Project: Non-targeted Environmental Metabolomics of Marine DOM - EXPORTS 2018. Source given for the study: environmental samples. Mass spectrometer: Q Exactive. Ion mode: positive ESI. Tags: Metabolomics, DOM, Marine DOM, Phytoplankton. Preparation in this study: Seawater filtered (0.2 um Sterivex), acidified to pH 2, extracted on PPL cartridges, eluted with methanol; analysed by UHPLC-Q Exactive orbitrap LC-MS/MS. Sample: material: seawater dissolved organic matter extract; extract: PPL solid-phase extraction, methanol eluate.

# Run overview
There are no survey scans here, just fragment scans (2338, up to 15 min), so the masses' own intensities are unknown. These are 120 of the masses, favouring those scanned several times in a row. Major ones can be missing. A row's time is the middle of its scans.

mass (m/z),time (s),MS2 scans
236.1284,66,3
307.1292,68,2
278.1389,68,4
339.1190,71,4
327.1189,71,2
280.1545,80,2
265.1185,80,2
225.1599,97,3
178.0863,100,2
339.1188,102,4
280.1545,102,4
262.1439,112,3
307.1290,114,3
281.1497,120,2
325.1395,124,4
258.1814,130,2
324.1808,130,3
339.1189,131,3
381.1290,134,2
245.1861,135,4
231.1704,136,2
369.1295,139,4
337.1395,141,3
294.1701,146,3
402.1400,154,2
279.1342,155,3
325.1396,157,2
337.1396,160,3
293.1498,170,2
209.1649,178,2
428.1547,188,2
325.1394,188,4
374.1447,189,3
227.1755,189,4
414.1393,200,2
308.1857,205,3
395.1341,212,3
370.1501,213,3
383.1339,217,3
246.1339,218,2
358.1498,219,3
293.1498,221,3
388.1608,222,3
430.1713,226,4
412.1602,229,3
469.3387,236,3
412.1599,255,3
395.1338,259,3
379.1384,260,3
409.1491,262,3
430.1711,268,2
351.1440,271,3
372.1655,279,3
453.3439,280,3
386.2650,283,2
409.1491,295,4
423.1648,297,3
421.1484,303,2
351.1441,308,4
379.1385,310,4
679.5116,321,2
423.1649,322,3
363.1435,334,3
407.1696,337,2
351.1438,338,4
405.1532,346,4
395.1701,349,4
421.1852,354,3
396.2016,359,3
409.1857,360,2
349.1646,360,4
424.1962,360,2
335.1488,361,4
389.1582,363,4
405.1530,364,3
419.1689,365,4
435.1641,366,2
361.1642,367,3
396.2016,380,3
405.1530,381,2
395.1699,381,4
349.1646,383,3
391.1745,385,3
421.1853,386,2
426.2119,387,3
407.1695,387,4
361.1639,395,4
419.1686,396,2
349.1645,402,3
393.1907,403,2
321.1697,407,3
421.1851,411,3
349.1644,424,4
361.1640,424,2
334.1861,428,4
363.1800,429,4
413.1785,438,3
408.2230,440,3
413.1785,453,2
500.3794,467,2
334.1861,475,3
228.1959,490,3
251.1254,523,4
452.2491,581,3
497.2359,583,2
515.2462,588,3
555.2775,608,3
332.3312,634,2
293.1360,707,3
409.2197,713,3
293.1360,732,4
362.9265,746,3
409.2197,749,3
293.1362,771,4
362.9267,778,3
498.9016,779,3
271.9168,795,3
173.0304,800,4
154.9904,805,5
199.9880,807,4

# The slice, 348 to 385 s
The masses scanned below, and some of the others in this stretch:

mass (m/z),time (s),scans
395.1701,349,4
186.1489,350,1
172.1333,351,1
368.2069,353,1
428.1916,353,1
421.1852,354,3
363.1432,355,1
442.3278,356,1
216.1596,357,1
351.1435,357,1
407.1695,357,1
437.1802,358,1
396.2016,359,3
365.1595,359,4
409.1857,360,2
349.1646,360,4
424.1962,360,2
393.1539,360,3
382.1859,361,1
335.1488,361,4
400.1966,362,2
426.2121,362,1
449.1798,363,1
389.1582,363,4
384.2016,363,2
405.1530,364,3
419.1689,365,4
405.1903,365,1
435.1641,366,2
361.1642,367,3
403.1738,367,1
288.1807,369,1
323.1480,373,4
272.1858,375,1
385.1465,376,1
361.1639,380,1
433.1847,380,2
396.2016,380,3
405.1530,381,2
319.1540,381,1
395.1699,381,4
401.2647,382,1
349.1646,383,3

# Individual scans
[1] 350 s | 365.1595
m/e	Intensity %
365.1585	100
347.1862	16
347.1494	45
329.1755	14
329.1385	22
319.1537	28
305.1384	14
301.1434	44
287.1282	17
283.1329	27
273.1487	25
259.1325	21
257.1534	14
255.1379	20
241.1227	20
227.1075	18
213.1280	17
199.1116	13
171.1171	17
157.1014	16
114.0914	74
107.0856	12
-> Neutral losses: H2O to 347.1494, 2 H2O to 329.1385, CH2O2 to 319.1537, CH2O2 + H2O to 301.1434. Likely formula C19H24O7 ([M+H]+, ion C19H25O7+).

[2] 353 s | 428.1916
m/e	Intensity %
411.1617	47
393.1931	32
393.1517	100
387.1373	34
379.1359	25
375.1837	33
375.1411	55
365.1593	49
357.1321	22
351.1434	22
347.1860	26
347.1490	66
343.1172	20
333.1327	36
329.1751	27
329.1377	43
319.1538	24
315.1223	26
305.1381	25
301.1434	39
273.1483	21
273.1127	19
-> Fragments: 365.1593 C19H25O7+, 347.1490 C19H23O6+, 333.1327 C18H21O6+, 329.1377 C19H21O5+, 315.1223 C18H19O5+, 301.1434 C18H21O4+. Likely formula C20H26O9 ([M+NH4]+, ion C20H30NO9+).

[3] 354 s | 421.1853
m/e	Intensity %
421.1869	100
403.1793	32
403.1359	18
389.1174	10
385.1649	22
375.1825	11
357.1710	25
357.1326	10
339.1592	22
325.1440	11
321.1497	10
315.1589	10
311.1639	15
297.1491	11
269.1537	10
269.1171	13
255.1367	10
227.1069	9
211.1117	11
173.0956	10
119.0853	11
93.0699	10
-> Neutral losses: 2 H2O to 385.1649. Likely formula C22H28O8 ([M+H]+, ion C22H29O8+).

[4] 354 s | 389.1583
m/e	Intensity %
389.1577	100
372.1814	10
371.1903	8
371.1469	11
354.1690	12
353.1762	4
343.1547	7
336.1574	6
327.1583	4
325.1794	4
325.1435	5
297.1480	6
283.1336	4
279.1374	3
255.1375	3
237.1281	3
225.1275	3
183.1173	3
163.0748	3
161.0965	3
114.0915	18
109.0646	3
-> Neutral losses: H2O to 371.1469. Ion formula probably C21H25O7+. Another ion of the same compound would help confirm this.

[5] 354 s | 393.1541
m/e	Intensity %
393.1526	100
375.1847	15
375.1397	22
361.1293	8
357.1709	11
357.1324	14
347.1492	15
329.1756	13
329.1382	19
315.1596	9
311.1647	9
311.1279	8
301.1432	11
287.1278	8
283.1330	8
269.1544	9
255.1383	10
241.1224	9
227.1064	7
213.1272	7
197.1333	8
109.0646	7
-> Neutral losses: 2 H2O to 357.1324, CH2O2 to 347.1492, CH2O2 + H2O to 329.1382. Likely formula C20H24O8 ([M+H]+, ion C20H25O8+).

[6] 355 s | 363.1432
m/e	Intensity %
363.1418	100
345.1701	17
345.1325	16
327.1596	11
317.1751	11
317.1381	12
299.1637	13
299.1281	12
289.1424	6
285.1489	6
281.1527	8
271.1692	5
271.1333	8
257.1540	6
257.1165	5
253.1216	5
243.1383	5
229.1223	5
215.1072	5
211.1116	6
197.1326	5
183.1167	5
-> Neutral losses: H2O to 345.1325, CH2O2 to 317.1381, CH2O2 + H2O to 299.1281, C2H2O3 to 289.1424.

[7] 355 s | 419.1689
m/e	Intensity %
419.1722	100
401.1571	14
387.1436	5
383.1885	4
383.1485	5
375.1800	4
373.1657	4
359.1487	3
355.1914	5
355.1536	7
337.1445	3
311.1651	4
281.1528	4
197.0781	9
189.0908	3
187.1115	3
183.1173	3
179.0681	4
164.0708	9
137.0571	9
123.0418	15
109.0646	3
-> Neutral losses: CH4O to 387.1436, 2 H2O to 383.1485, CO2 to 375.1800, CH2O2 + H2O to 355.1536. By mass alone: 109.0646 C7H9O+.

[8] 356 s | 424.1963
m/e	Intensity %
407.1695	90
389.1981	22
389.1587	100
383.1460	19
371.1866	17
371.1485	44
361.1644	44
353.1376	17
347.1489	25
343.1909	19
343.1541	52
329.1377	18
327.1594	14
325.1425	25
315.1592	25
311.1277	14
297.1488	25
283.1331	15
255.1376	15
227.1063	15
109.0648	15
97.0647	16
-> Neutral losses: NH3 to 407.1695, H2O + NH3 to 389.1587. Assigned ions: 407.1695 C21H27O8+, 389.1587 C21H25O7+, 343.1541 C20H23O5+. Likely formula C21H26O8 ([M+NH4]+, ion C21H30NO8+).

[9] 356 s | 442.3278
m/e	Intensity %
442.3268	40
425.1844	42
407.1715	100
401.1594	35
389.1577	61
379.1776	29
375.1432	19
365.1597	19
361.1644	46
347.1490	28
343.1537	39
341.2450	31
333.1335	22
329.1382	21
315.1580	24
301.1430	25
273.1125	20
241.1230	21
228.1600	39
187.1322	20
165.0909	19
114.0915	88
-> The ion is C23H44N3O5+. This scan alone may not settle the call. Much of the strong signal is not assigned to this ion.

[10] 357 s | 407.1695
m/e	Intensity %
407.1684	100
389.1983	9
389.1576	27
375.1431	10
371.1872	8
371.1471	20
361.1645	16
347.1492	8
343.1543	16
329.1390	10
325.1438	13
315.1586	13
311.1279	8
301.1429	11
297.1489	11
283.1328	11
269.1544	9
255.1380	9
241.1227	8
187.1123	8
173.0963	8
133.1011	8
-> Comes out with scan 8, and together they fit one molecule, C21H26O8, as [M+NH4]+ there and [M+H]+ here. That would make the ion C21H27O8+.

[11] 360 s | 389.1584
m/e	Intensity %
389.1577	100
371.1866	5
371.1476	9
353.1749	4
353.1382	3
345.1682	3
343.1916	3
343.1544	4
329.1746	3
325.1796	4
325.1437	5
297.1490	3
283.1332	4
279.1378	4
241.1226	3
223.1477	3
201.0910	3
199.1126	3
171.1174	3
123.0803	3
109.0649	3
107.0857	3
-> Elutes with scan 8, and the two masses fit one molecule, C21H26O8, as [M+NH4]+ there and [M+H-H2O]+ here. The ion is then C21H25O7+.

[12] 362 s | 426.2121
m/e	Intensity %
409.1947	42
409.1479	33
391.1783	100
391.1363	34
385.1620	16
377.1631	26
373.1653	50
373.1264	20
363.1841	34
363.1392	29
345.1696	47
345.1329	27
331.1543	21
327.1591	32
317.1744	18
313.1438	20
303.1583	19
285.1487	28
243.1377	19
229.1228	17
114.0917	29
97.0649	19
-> The ion is C21H32NO8+.

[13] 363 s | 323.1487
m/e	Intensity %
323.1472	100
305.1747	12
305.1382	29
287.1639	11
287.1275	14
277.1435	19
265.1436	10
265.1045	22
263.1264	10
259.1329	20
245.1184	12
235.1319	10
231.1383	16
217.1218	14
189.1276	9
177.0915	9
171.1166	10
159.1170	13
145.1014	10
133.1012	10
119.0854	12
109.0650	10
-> Neutral losses: H2O to 305.1382, 2 H2O to 287.1275, CH2O2 to 277.1435, CH2O2 + H2O to 259.1329. Likely formula C17H22O6 ([M+H]+, ion C17H23O6+).
Chance of each structure for C17H22O6 [M+H]+: CC1CC2OC(=O)C3(C)C2C(OC3(C)O)C2(C)C(=O)C3OC3C12 8% | CC(C)(C)C12CC3OC(=O)C4(CCCC34C13COC(=O)C3O)O2 4% | not listed 88%

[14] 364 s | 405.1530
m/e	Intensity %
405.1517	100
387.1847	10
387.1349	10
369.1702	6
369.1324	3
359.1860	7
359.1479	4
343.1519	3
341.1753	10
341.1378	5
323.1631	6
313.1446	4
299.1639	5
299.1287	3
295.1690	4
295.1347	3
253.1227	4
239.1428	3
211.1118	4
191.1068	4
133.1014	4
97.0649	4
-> Neutral losses: 2 H2O to 369.1324, CH2O2 to 359.1479, CH2O2 + H2O to 341.1378. Likely formula C19H26O8 ([M+Na]+, ion C19H26NaO8+). Another ion of the same compound would help confirm this.

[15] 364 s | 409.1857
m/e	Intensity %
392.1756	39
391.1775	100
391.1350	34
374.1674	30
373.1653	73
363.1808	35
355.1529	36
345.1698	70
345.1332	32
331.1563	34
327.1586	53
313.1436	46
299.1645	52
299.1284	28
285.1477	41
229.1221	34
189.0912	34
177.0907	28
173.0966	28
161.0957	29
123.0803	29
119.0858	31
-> Neutral losses: 2 H2O to 373.1653, CH2O2 to 363.1808, 3 H2O to 355.1529, CH2O2 + H2O to 345.1698. By mass alone: 119.0858 C9H11+.

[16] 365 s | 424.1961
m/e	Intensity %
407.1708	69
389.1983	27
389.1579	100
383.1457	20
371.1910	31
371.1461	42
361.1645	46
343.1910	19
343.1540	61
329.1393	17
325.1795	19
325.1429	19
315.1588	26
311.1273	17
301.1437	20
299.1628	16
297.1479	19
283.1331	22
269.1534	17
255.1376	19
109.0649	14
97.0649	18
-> Neutral losses: NH3 to 407.1708. Likely formula C21H26O8 ([M+NH4]+, ion C21H30NO8+).

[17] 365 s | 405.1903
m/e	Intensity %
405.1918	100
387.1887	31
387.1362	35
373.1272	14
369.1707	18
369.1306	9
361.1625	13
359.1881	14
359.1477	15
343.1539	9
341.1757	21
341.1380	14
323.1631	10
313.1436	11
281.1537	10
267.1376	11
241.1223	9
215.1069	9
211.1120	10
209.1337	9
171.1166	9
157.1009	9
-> Neutral losses: C2H6O to 359.1477. Fragment formulas: 369.1707 C22H25O5+, 341.1757 C21H25O4+, 341.1380 C20H21O5+, 313.1436 C19H21O4+, 267.1376 C18H19O2+, 211.1120 C15H15O+. Ion formula probably C22H29O7+.

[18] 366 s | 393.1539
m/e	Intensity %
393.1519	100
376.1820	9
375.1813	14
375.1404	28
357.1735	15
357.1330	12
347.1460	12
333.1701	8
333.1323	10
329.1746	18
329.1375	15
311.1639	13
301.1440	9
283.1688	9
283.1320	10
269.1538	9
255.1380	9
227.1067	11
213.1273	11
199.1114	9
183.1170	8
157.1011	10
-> Neutral losses: 2 H2O to 357.1330, C2H4O2 to 333.1323, CH2O2 + H2O to 329.1375. By mass alone: 157.1011 C12H13+.

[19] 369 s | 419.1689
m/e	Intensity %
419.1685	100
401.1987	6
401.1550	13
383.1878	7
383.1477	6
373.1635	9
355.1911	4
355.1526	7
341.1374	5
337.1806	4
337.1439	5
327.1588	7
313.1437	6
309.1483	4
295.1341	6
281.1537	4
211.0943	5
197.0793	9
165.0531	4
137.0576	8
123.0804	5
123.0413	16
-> Neutral losses: 2 H2O to 383.1477, CH2O2 to 373.1635, CH2O2 + H2O to 355.1526. Ion formula probably C22H27O8+. This scan alone may not settle the call.

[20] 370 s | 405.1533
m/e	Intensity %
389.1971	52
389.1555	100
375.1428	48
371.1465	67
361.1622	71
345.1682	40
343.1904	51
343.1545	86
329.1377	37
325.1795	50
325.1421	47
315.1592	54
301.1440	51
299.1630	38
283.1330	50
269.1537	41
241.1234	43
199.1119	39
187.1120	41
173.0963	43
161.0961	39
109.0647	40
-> Probably not a sample metabolite as such: calcium adduct ion, CaC15H29N2O8+.

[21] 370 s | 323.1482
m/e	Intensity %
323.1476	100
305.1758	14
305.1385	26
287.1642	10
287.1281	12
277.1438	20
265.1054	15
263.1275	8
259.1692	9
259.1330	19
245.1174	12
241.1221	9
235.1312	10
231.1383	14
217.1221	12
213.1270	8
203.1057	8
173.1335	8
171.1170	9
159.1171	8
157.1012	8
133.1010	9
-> Neutral losses: H2O to 305.1385, 2 H2O to 287.1281, CH2O2 to 277.1438, CH2O2 + H2O to 259.1330. Ion formula probably C17H23O6+.

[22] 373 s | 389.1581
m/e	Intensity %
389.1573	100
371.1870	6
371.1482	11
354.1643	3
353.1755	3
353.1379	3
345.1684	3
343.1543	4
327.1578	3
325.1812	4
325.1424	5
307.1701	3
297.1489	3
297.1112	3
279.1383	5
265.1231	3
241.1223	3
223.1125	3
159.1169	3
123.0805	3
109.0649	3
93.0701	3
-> This mass peaks at the same time as that of scan 8, and the two masses fit one molecule, C21H26O8, as [M+NH4]+ there and [M+H-H2O]+ here. Without that clue: Neutral losses: H2O to 371.1482, 2 H2O to 353.1379, CO2 to 345.1684, CH2O2 + H2O to 325.1424. By mass alone: 159.1169 C12H15+, 109.0649 C7H9O+, 93.0701 C7H9+.

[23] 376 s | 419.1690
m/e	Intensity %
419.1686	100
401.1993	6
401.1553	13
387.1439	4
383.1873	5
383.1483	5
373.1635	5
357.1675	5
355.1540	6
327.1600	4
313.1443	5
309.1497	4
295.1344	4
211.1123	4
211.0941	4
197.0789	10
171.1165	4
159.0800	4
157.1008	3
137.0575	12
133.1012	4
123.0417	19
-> Neutral losses: CH4O to 387.1439, 2 H2O to 383.1483, CH2O2 to 373.1635, CH2O2 + H2O to 355.1540. Ion formula probably C22H27O8+. This scan alone may not settle the call.

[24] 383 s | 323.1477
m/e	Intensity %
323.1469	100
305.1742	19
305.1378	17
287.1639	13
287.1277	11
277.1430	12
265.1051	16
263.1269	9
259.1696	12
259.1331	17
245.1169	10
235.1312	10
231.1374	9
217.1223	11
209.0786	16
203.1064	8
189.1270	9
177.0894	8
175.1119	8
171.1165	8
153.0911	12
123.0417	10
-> Neutral losses: H2O to 305.1378, 2 H2O to 287.1277, CH2O2 to 277.1430, C2H4O2 to 263.1269. By mass alone: 171.1165 C13H15+.

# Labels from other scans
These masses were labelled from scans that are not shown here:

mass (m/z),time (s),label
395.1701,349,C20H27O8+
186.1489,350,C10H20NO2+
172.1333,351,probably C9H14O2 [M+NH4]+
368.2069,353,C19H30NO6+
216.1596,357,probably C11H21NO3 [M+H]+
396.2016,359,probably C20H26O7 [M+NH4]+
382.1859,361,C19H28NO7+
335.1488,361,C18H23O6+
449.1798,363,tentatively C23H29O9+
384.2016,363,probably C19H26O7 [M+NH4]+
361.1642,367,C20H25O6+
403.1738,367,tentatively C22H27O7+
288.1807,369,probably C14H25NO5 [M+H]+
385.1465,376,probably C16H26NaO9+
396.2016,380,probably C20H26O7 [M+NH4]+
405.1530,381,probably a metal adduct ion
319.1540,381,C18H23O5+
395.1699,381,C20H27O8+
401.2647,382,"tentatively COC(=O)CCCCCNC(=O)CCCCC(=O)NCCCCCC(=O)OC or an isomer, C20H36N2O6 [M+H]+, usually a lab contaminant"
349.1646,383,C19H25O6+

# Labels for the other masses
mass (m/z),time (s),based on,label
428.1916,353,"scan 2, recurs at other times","probably C20H26O9 [M+NH4]+ (perhaps background, or a peak's tail)"
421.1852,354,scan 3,probably C22H28O8 [M+H]+
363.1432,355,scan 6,unassigned
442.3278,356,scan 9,probably C23H44N3O5+ (the spectrum may be mixed)
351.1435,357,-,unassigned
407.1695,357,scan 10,probably C21H26O8 [M+H]+
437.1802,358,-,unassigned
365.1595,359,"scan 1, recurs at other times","probably C19H24O7 [M+H]+ (perhaps background, or a peak's tail)"
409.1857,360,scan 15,unassigned
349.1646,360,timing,probably [M+H-H2O]+ of the molecule that gives 384.2016 (C19H26O7)
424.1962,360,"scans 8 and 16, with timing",probably [M+NH4]+ of the molecule that gives 407.1695 (C21H26O8)
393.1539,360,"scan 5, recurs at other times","probably C20H24O8 [M+H]+ (perhaps background, or a peak's tail)"
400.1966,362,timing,probably [M+NH4]+ of the molecule that gives 405.1530 (C19H26O8)
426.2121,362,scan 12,C21H32NO8+
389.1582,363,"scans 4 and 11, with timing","tentatively C21H25O7+, though it may just be [M+Na]+ of the molecule that gives 384.2016 (C19H26O7)"
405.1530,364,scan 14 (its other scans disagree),probably C19H26O8 [M+Na]+
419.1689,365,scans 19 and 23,tentatively C22H27O8+
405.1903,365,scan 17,tentatively C22H29O7+
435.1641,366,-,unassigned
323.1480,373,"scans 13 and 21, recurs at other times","probably C17H22O6 [M+H]+ (perhaps background, or a peak's tail)"
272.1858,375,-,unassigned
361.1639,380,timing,probably [M+H-H2O]+ of the molecule that gives 396.2016 (C20H26O7)
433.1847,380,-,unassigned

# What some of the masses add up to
- At 357 s, 2 masses probably come from one molecule, C21H26O8: 407.1695 [M+H]+ and 424.1962 [M+NH4]+.
- At 363 s, 2 masses probably come from one molecule, C19H26O7: 384.2016 [M+NH4]+ and 349.1646 [M+H-H2O]+.
- At 364 s, 2 masses probably come from one molecule, C19H26O8: 405.1530 [M+Na]+ and 400.1966 [M+NH4]+.
- At 380 s, 2 masses probably come from one molecule, C20H26O7: 396.2016 [M+NH4]+ and 361.1639 [M+H-H2O]+.